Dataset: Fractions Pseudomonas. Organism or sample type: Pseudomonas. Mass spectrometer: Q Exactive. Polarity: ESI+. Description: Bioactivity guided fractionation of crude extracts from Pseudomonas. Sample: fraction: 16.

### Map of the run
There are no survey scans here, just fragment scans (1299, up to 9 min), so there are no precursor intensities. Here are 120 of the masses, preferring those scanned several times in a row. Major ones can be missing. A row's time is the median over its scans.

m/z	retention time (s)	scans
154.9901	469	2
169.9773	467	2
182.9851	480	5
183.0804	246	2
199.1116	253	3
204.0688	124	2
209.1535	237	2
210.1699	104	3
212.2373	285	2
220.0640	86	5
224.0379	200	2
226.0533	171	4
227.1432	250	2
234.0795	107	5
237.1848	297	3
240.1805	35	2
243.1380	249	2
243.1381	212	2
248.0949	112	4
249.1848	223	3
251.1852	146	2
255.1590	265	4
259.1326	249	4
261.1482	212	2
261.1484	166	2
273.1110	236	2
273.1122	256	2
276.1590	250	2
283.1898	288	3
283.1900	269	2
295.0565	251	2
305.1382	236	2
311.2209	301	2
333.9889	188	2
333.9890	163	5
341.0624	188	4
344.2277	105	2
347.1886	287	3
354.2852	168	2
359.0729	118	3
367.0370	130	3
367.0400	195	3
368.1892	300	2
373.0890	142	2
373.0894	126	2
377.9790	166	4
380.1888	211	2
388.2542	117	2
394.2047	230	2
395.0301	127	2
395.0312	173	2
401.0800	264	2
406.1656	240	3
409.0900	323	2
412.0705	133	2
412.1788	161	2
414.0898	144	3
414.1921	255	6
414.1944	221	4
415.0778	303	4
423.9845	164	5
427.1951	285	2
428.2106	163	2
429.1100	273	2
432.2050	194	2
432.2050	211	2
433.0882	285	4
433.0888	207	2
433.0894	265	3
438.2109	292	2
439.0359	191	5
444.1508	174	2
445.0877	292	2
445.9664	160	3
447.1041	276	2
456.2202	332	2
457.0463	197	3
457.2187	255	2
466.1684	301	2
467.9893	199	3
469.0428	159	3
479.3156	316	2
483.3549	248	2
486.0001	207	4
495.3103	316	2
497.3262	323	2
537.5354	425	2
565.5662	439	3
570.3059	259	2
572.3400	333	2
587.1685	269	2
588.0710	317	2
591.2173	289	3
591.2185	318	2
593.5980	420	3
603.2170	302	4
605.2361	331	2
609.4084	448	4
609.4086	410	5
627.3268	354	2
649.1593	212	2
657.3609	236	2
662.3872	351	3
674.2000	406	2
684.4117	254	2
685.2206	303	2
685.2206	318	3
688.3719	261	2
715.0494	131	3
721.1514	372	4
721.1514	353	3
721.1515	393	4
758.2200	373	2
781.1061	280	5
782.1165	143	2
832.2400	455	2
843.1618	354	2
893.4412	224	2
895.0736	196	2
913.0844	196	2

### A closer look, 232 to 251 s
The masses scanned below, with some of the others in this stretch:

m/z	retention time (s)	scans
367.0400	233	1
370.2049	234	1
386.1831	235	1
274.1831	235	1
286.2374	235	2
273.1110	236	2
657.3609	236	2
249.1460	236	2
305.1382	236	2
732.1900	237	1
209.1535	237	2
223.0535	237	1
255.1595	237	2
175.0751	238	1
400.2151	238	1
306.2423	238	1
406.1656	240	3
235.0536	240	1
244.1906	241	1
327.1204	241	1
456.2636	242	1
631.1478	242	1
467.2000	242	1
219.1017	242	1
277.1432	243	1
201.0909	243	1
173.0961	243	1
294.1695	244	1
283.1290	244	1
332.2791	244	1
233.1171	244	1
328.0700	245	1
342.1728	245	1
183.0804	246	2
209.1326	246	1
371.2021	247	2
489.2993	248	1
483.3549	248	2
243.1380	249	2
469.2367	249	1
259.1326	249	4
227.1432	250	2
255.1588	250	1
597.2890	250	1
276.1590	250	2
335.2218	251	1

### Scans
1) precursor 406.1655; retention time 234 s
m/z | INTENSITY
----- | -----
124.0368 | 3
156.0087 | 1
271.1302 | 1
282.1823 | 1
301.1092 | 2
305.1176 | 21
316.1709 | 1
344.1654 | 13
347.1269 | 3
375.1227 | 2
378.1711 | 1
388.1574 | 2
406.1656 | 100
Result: Tentative composition C19H29NNaO5S+. Another ion of the same compound would help confirm this.
Assigned peaks: 124.0368 = C4H7NNaO2+ | 271.1302 = C15H20NaO3+ | 282.1823 = C17H25NNaO+ | 301.1092 = C14H21O5S+ | 305.1176 = C15H22NaO3S+ | 316.1709 = C17H27NNaOS+ loss of C2H2O4 | 344.1654 = C18H27NNaO2S+ loss of CH2O3 | 375.1227 = C18H24NaO5S+ loss of CH5N | 378.1711 = C18H29NNaO4S+ loss of CO | 406.1656 = C19H29NNaO5S+ precursor

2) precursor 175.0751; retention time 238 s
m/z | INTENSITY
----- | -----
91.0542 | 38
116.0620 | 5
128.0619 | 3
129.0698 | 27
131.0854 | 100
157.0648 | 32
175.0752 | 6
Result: Composition C11H11O2+; not identified further.
Assigned peaks: 91.0542 = C7H7+ loss of C4H4O2 | 129.0698 = C10H9+ loss of CH2O2 | 131.0854 = C10H11+ loss of CO2 | 157.0648 = C11H9O+ loss of H2O | 175.0752 = C11H11O2+ precursor

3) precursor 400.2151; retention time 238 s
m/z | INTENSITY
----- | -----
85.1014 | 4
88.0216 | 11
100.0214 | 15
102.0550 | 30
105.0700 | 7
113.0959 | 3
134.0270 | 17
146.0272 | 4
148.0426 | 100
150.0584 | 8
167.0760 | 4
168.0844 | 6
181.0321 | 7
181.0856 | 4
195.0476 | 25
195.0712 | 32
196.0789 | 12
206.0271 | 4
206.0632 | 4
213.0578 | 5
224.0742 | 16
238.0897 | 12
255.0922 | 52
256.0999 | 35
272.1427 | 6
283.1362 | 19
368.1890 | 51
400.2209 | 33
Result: Ion C20H34NO5S+, likely [M+H]+ of C20H33NO5S; structure open.
Assigned peaks: 88.0216 = C3H6NS+ | 100.0214 = C4H6NS+ | 102.0550 = C4H8NO2+ | 105.0700 = C8H9+ | 134.0270 = C4H8NO2S+ | 146.0272 = C5H8NO2S+ | 148.0426 = C5H10NO2S+ | 150.0584 = C5H12NO2S+ | 168.0844 = C9H14NS+ | 181.0321 = C9H9O2S+ | 181.0856 = C10H13O3+ | 195.0476 = C10H11O2S+ | 195.0712 = C10H13NOS+• | 196.0789 = C10H14NOS+ | 206.0632 = C11H12NOS+ | 213.0578 = C10H13O3S+ | 224.0742 = C11H14NO2S+ | 238.0897 = C12H16NO2S+ | 255.0922 = C12H17NO3S+• | 256.0999 = C12H18NO3S+ | 283.1362 = C15H23O3S+ | 368.1890 = C19H30NO4S+ loss of CH4O

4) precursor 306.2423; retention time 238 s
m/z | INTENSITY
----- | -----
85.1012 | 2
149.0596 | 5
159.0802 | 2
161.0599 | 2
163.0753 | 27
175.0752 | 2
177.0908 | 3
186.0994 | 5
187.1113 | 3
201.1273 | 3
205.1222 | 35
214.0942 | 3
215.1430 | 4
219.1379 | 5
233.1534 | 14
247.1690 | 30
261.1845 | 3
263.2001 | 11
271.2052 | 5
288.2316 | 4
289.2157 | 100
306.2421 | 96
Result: Composition C19H32NO2+; not identified further.
Assigned peaks: 149.0596 = C9H9O2+ | 163.0753 = C10H11O2+ | 205.1222 = C13H17O2+ | 219.1379 = C14H19O2+ loss of C5H13N | 233.1534 = C15H21O2+ loss of C4H11N | 247.1690 = C16H23O2+ loss of C3H9N | 263.2001 = C17H27O2+ loss of C2H5N | 271.2052 = C19H27O+ loss of H2O + NH3 | 289.2157 = C19H29O2+ loss of NH3 | 306.2421 = C19H32NO2+ precursor

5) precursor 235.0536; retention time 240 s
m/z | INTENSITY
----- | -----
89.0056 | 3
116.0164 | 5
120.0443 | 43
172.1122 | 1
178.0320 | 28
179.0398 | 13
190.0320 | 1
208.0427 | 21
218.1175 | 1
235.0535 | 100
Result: Ion C11H11N2O2S+, likely [M+H]+ of C11H10N2O2S; structure open.
Assigned peaks: 89.0056 = C3H5OS+ | 116.0164 = C4H6NOS+ | 120.0443 = C7H6NO+ | 178.0320 = C9H8NOS+ loss of C2H3NO | 179.0398 = C9H9NOS+• | 208.0427 = C10H10NO2S+ loss of HCN | 235.0535 = C11H11N2O2S+ precursor
Candidates for C11H10N2O2S [M+H]+, with the chance of each: N#CC(O)C1CSC(c2ccccc2O)=N1 (in silico) (0.17) | not listed (0.83)

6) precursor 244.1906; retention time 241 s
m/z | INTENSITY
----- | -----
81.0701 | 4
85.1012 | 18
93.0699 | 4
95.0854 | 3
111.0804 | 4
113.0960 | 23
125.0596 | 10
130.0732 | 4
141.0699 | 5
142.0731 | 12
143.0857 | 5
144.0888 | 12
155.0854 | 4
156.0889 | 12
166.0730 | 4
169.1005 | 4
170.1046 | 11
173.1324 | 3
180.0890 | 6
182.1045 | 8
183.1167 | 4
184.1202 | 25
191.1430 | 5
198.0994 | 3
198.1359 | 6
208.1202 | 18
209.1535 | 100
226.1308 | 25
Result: Composition C13H26NO3+; not identified further.
Assigned peaks: 85.1012 = C6H13+ | 93.0699 = C7H9+ | 113.0960 = C7H13O+ | 125.0596 = C7H9O2+ | 191.1430 = C13H19O+ loss of 2 H2O + NH3 | 209.1535 = C13H21O2+ loss of H2O + NH3
Candidates for C13H22O3 [M+NH4]+, with the chance of each: 3-(1-Hydroxyoctyl)-5-methyl-2(5H)-furanone, CCCCCCCC(O)C1=CC(C)OC1=O (0.09) | 9,12-dimethyl-oxacyclododecane-2,8-dione, CC1CCC(C)C(=O)CCCCCC(=O)O1 (0.04) | not listed (0.87)

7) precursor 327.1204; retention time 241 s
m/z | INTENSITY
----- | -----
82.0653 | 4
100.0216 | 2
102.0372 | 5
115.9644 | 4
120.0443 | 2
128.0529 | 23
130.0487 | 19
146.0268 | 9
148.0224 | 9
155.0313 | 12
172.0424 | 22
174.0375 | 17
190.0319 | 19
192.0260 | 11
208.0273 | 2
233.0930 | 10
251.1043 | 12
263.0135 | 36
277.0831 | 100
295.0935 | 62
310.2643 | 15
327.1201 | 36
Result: Tentative composition C17H20NaO5+.
Assigned peaks: 155.0313 = C5H8NaO4+ | 233.0930 = C15H14NaO+ loss of C2H6O4 | 251.1043 = C15H16NaO2+ loss of C2H4O3 | 295.0935 = C16H16NaO4+ loss of CH4O | 327.1201 = C17H20NaO5+ precursor

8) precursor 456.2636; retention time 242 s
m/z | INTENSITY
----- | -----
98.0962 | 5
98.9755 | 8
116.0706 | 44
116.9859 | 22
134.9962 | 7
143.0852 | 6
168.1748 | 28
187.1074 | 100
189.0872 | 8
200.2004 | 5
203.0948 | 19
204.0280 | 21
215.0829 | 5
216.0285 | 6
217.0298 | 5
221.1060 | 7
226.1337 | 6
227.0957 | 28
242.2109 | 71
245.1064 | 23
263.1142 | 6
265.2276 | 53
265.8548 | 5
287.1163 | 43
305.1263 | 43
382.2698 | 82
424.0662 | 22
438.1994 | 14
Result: Low-mass fragments fit 168.1748 C11H22N+, 143.0852 C11H11+, 116.0706 C5H10NO2+, 98.0962 C6H12N+. Formula: undetermined. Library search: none.

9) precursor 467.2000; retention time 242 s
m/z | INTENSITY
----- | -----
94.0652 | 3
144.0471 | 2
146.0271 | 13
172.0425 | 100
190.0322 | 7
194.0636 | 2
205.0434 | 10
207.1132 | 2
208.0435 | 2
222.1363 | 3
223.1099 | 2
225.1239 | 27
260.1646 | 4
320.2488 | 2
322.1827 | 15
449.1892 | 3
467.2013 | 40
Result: Candidate ion formulas, none certain: C26H31N2O4S+, score 0.73. If right, neutral C26H30N2O4S, [M+H]+. Assuming C26H31N2O4S+: assigned ions: 225.1239 C11H17N2O3+, 205.0434 C10H9N2OS+, 190.0322 C10H8NOS+, 172.0425 C7H10NO2S+, 146.0271 C5H8NO2S+. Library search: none.

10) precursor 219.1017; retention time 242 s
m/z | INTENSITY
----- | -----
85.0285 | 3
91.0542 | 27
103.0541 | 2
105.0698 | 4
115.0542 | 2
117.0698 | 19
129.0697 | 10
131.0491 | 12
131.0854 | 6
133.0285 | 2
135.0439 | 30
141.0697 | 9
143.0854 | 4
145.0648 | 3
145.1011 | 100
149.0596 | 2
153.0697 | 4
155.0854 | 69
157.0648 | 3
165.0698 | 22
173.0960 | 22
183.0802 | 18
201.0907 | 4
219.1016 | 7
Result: Composition C13H15O3+; not identified further.
Assigned peaks: 91.0542 = C7H7+ | 105.0698 = C8H9+ | 117.0698 = C9H9+ | 129.0697 = C10H9+ loss of C3H6O3 | 131.0491 = C9H7O+ loss of C4H8O2 | 131.0854 = C10H11+ loss of C3H4O3 | 135.0439 = C8H7O2+ loss of C5H8O | 141.0697 = C11H9+ loss of C2H6O3 | 143.0854 = C11H11+ loss of C2H4O3 | 145.1011 = C11H13+ loss of C2H2O3 | 155.0854 = C12H11+ loss of CH2O2 + H2O | 165.0698 = C13H9+ loss of 3 H2O | 173.0960 = C12H13O+ loss of CH2O2 | 183.0802 = C13H11O+ loss of 2 H2O | 219.1016 = C13H15O3+ precursor

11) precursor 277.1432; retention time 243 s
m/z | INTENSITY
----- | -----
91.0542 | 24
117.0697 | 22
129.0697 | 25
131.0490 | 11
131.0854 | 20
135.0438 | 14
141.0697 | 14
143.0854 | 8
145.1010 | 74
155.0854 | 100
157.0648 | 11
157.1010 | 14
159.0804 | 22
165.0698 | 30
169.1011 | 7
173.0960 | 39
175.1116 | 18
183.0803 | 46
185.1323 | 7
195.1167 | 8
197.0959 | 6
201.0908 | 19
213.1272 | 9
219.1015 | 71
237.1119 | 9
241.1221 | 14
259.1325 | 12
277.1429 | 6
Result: Composition C16H21O4+; not identified further.
Assigned peaks: 91.0542 = C7H7+ | 117.0697 = C9H9+ | 129.0697 = C10H9+ | 131.0490 = C9H7O+ | 131.0854 = C10H11+ | 135.0438 = C8H7O2+ | 141.0697 = C11H9+ | 143.0854 = C11H11+ | 145.1010 = C11H13+ | 155.0854 = C12H11+ | 157.0648 = C11H9O+ | 157.1010 = C12H13+ | 159.0804 = C11H11O+ | 165.0698 = C13H9+ | 169.1011 = C13H13+ | 173.0960 = C12H13O+ | 175.1116 = C12H15O+ | 183.0803 = C13H11O+ | 185.1323 = C14H17+ loss of C2H4O4 | 195.1167 = C15H15+ | 197.0959 = C14H13O+ | 201.0908 = C13H13O2+ loss of C3H8O2 | 213.1272 = C15H17O+ loss of CH2O2 + H2O | 219.1015 = C13H15O3+ loss of C3H6O | 237.1119 = C13H17O4+ loss of C3H4 | 241.1221 = C16H17O2+ loss of 2 H2O | 259.1325 = C16H19O3+ loss of H2O | 277.1429 = C16H21O4+ precursor

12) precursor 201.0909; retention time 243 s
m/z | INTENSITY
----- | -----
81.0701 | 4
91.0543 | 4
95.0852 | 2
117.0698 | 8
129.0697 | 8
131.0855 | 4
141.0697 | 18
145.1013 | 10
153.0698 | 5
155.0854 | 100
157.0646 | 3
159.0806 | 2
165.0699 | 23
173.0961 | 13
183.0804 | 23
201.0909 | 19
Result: Composition C13H13O2+; not identified further.
Assigned peaks: 117.0698 = C9H9+ loss of C4H4O2 | 129.0697 = C10H9+ loss of C3H4O2 | 131.0855 = C10H11+ loss of C3H2O2 | 141.0697 = C11H9+ loss of C2H4O2 | 145.1013 = C11H13+ loss of C2O2 | 153.0698 = C12H9+ loss of CH4O2 | 155.0854 = C12H11+ loss of CH2O2 | 165.0699 = C13H9+ loss of 2 H2O | 173.0961 = C12H13O+ loss of CO | 183.0804 = C13H11O+ loss of H2O | 201.0909 = C13H13O2+ precursor

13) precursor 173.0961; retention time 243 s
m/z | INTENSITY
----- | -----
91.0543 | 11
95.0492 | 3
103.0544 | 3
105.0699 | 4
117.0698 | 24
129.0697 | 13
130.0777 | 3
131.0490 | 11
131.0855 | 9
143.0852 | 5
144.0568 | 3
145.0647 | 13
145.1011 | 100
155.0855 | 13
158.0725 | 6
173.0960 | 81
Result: Composition C12H13O+; not identified further.
Assigned peaks: 91.0543 = C7H7+ loss of C5H6O | 105.0699 = C8H9+ loss of C4H4O | 117.0698 = C9H9+ loss of C3H4O | 129.0697 = C10H9+ loss of C2H4O | 131.0490 = C9H7O+ loss of C3H6 | 131.0855 = C10H11+ loss of C2H2O | 143.0852 = C11H11+ loss of CH2O | 145.0647 = C10H9O+ loss of C2H4 | 145.1011 = C11H13+ loss of CO | 155.0855 = C12H11+ loss of H2O | 173.0960 = C12H13O+ precursor

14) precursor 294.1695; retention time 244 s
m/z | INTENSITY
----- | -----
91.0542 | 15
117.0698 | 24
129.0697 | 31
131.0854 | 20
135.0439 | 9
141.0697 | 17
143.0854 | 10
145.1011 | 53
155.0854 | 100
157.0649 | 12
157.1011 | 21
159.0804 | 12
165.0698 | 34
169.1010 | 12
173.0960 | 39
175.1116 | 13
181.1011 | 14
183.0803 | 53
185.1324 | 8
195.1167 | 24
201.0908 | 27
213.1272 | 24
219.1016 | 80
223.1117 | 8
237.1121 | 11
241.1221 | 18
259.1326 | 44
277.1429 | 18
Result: Composition C16H24NO4+; not identified further.
Assigned peaks: 91.0542 = C7H7+ | 117.0698 = C9H9+ | 129.0697 = C10H9+ | 131.0854 = C10H11+ | 135.0439 = C8H7O2+ | 141.0697 = C11H9+ | 143.0854 = C11H11+ | 145.1011 = C11H13+ | 155.0854 = C12H11+ | 157.0649 = C11H9O+ | 157.1011 = C12H13+ | 159.0804 = C11H11O+ | 165.0698 = C13H9+ | 169.1010 = C13H13+ | 173.0960 = C12H13O+ | 175.1116 = C12H15O+ | 181.1011 = C14H13+ | 183.0803 = C13H11O+ | 185.1324 = C14H17+ | 195.1167 = C15H15+ | 201.0908 = C13H13O2+ | 213.1272 = C15H17O+ | 219.1016 = C13H15O3+ loss of C3H9NO | 223.1117 = C16H15O+ | 237.1121 = C13H17O4+ loss of C3H7N | 241.1221 = C16H17O2+ loss of 2 H2O + NH3 | 259.1326 = C16H19O3+ loss of H2O + NH3 | 277.1429 = C16H21O4+ loss of NH3

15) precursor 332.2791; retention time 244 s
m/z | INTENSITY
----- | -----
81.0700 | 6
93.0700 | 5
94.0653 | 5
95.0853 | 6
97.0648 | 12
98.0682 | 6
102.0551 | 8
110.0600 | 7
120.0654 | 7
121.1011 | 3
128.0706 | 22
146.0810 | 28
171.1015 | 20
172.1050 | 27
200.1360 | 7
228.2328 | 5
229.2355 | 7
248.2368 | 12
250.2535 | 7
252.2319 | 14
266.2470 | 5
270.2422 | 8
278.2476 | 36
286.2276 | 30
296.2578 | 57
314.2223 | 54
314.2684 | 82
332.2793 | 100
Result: Ion C18H38NO4+, likely [M+H]+ of C18H37NO4; structure open.
Assigned peaks: 81.0700 = C6H9+ | 93.0700 = C7H9+ | 94.0653 = C6H8N+ | 95.0853 = C7H11+ | 97.0648 = C6H9O+ | 102.0551 = C4H8NO2+ | 110.0600 = C6H8NO+ | 120.0654 = C4H10NO3+ | 128.0706 = C6H10NO2+ | 146.0810 = C6H12NO3+ | 171.1015 = C9H15O3+ | 228.2328 = C14H30NO+ | 248.2368 = C17H30N+ | 250.2535 = C17H32N+ | 252.2319 = C16H30NO+ | 266.2470 = C17H32NO+ | 270.2422 = C16H32NO2+ loss of C2H6O2 | 278.2476 = C18H32NO+ loss of 3 H2O | 296.2578 = C18H34NO2+ loss of 2 H2O | 314.2684 = C18H36NO3+ loss of H2O | 332.2793 = C18H38NO4+ precursor
Candidates for C18H37NO4 [M+H]+, with the chance of each: 1-dodecyl-2-(hydroxymethyl)piperidine-3,4,5-triol, CCCCCCCCCCCCN1CC(O)C(O)C(O)C1CO (0.14) | batzellaside A, CCCCCCCCCCC(O)CC1CC(O)C(O)C(CO)N1 (0.06) | CCCCCCCCCCCCC(O)C1NC(CO)C(O)C1O (0.04) | not listed (0.76)

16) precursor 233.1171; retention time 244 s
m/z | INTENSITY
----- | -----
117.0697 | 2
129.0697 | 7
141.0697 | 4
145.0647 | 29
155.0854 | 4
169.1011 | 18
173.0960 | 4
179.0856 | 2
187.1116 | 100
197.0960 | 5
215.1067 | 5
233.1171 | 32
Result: Ion C14H17O3+, likely [M+H]+ of C14H16O3; structure open.
Assigned peaks: 129.0697 = C10H9+ | 145.0647 = C10H9O+ loss of C4H8O2 | 169.1011 = C13H13+ loss of CH2O2 + H2O | 187.1116 = C13H15O+ loss of CH2O2 | 197.0960 = C14H13O+ loss of 2 H2O | 215.1067 = C14H15O2+ loss of H2O | 233.1171 = C14H17O3+ precursor

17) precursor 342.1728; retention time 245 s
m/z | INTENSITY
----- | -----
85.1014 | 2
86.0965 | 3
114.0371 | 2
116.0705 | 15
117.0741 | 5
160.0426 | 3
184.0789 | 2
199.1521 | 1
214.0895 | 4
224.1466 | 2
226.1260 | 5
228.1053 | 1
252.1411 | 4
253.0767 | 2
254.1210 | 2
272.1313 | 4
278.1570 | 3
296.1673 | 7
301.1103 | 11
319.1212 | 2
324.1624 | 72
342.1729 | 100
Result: Losses from the precursor: H2O to 324.1624, CH2O2 to 296.1673. Candidate ion formulas, none certain: C17H28NO4S+, score 0.85. Assuming C17H28NO4S+: peaks explained: 324.1624 C17H26NO3S+, 296.1673 C16H26NO2S+, 278.1570 C16H24NOS+, 272.1313 C13H22NO3S+, 252.1411 C14H22NOS+, 226.1260 C12H20NOS+, 214.0895 C10H16NO2S+, 160.0426 C6H10NO2S+, 116.0705 C5H10NO2+, 86.0965 C5H12N+. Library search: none.

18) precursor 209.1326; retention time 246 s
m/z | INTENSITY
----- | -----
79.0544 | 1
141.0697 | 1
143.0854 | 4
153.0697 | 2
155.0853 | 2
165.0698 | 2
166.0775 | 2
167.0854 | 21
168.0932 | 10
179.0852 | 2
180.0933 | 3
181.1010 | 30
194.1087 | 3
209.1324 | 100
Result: Composition C16H17+; not identified further.
Assigned peaks: 79.0544 = C6H7+ | 143.0854 = C11H11+ loss of C5H6 | 153.0697 = C12H9+ loss of C4H8 | 155.0853 = C12H11+ loss of C4H6 | 165.0698 = C13H9+ loss of C3H8 | 167.0854 = C13H11+ loss of C3H6 | 168.0932 = C13H12+• | 179.0852 = C14H11+ loss of C2H6 | 181.1010 = C14H13+ loss of C2H4 | 209.1324 = C16H17+ precursor

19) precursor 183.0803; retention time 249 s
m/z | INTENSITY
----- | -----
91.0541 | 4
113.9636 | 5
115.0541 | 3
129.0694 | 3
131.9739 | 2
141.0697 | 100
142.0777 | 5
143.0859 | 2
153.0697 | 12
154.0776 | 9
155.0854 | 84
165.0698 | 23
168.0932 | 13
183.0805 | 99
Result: Composition C13H11O+; not identified further.
Assigned peaks: 141.0697 = C11H9+ loss of C2H2O | 153.0697 = C12H9+ loss of CH2O | 155.0854 = C12H11+ loss of CO | 165.0698 = C13H9+ loss of H2O | 183.0805 = C13H11O+ precursor

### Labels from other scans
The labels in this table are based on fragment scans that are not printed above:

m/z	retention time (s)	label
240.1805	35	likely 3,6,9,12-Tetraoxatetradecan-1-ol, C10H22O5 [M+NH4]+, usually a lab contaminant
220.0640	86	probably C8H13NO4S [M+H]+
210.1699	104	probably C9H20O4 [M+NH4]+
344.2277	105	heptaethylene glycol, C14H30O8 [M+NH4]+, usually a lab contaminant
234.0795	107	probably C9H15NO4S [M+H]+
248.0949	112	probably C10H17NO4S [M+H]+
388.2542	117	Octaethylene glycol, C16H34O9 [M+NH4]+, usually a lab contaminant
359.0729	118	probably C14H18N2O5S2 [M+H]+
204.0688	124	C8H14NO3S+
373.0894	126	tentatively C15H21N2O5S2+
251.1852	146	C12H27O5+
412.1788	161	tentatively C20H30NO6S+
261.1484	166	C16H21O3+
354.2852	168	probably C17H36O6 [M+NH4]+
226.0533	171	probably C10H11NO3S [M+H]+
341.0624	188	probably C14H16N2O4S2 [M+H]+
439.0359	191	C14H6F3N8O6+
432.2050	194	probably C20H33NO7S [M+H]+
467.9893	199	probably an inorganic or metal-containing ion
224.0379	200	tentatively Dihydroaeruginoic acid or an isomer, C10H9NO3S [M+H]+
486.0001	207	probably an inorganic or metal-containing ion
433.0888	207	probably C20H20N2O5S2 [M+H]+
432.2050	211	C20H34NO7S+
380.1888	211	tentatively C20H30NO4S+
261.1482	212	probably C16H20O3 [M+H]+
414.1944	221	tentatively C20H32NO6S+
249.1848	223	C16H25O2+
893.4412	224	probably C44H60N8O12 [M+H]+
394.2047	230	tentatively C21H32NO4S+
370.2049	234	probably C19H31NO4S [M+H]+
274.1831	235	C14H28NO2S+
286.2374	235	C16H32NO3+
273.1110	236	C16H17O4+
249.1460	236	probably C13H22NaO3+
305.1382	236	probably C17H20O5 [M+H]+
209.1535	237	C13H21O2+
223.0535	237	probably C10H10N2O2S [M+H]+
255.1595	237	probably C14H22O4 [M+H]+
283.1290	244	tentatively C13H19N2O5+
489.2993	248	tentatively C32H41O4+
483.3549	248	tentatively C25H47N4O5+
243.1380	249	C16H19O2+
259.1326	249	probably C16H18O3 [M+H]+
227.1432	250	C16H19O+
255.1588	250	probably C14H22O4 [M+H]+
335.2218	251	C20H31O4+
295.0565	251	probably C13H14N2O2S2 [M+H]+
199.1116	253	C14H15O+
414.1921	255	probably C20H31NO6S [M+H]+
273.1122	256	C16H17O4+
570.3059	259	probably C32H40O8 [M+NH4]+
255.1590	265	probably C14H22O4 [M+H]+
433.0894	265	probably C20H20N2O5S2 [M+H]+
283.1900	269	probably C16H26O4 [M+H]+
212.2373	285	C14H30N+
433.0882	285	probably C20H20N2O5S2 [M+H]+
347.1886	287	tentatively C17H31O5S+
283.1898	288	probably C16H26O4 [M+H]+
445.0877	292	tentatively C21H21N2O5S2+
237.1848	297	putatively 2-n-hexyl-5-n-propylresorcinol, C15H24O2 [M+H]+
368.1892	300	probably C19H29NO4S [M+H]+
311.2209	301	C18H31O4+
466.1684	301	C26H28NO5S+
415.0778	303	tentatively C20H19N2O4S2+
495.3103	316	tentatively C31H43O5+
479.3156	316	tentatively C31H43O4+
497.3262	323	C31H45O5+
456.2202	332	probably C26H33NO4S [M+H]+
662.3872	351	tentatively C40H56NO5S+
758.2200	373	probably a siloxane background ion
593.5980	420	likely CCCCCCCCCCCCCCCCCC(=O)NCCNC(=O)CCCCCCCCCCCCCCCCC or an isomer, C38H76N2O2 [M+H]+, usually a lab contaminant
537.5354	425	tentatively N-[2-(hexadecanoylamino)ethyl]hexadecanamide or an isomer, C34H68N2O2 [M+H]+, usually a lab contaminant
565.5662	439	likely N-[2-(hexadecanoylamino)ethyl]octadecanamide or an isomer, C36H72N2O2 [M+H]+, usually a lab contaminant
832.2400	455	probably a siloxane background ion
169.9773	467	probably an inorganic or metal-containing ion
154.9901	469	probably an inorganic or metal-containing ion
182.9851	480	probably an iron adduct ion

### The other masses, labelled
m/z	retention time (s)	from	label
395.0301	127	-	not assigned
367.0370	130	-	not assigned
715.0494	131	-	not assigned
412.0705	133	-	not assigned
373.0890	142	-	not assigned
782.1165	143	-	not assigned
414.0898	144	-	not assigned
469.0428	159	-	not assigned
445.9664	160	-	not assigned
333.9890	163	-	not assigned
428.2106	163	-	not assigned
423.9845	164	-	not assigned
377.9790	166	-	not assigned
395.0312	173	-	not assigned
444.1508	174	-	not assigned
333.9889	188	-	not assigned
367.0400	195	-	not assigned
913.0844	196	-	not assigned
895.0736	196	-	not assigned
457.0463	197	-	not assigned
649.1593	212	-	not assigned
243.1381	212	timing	probably [M+H-H2O]+ of the molecule that gives 261.1482 (C16H20O3)
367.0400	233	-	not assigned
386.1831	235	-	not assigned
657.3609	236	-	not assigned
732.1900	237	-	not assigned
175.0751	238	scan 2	C11H11O2+
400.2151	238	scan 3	probably C20H33NO5S [M+H]+
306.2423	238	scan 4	C19H32NO2+
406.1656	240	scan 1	tentatively C19H29NNaO5S+
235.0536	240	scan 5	probably C11H10N2O2S [M+H]+
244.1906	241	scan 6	C13H26NO3+
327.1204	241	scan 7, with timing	probably [M+Na]+ of the molecule that gives 305.1382 (C17H20O5)
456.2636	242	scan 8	not assigned
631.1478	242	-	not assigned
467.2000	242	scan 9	not assigned
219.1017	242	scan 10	C13H15O3+
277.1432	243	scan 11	C16H21O4+
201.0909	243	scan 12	C13H13O2+
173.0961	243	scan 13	C12H13O+
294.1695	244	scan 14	C16H24NO4+
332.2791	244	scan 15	probably C18H37NO4 [M+H]+
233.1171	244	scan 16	probably C14H16O3 [M+H]+
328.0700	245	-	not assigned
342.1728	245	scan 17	not assigned
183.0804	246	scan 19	C13H11O+
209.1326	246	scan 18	C16H17+
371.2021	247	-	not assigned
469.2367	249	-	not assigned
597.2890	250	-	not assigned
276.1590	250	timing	probably [M+NH4]+ of the molecule that gives 259.1326 (C16H18O3)
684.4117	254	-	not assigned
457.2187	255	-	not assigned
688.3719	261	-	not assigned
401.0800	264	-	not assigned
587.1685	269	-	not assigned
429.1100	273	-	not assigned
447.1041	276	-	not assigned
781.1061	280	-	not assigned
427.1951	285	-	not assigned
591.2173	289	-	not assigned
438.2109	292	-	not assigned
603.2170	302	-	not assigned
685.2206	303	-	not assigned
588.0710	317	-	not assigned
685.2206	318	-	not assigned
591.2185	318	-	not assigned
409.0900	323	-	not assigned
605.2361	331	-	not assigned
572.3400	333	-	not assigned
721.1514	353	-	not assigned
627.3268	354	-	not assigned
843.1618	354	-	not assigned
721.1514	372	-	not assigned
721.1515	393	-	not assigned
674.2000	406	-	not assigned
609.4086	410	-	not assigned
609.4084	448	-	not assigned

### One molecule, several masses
- At 212 s, 2 masses probably come from one molecule, C16H20O3: 261.1482 [M+H]+ and 243.1381 [M+H-H2O]+.
- At 236 s, 2 masses probably come from one molecule, C17H20O5: 305.1382 [M+H]+ and 327.1204 [M+Na]+.
- At 249 s, 2 masses probably come from one molecule, C16H18O3: 259.1326 [M+H]+ and 276.1590 [M+NH4]+.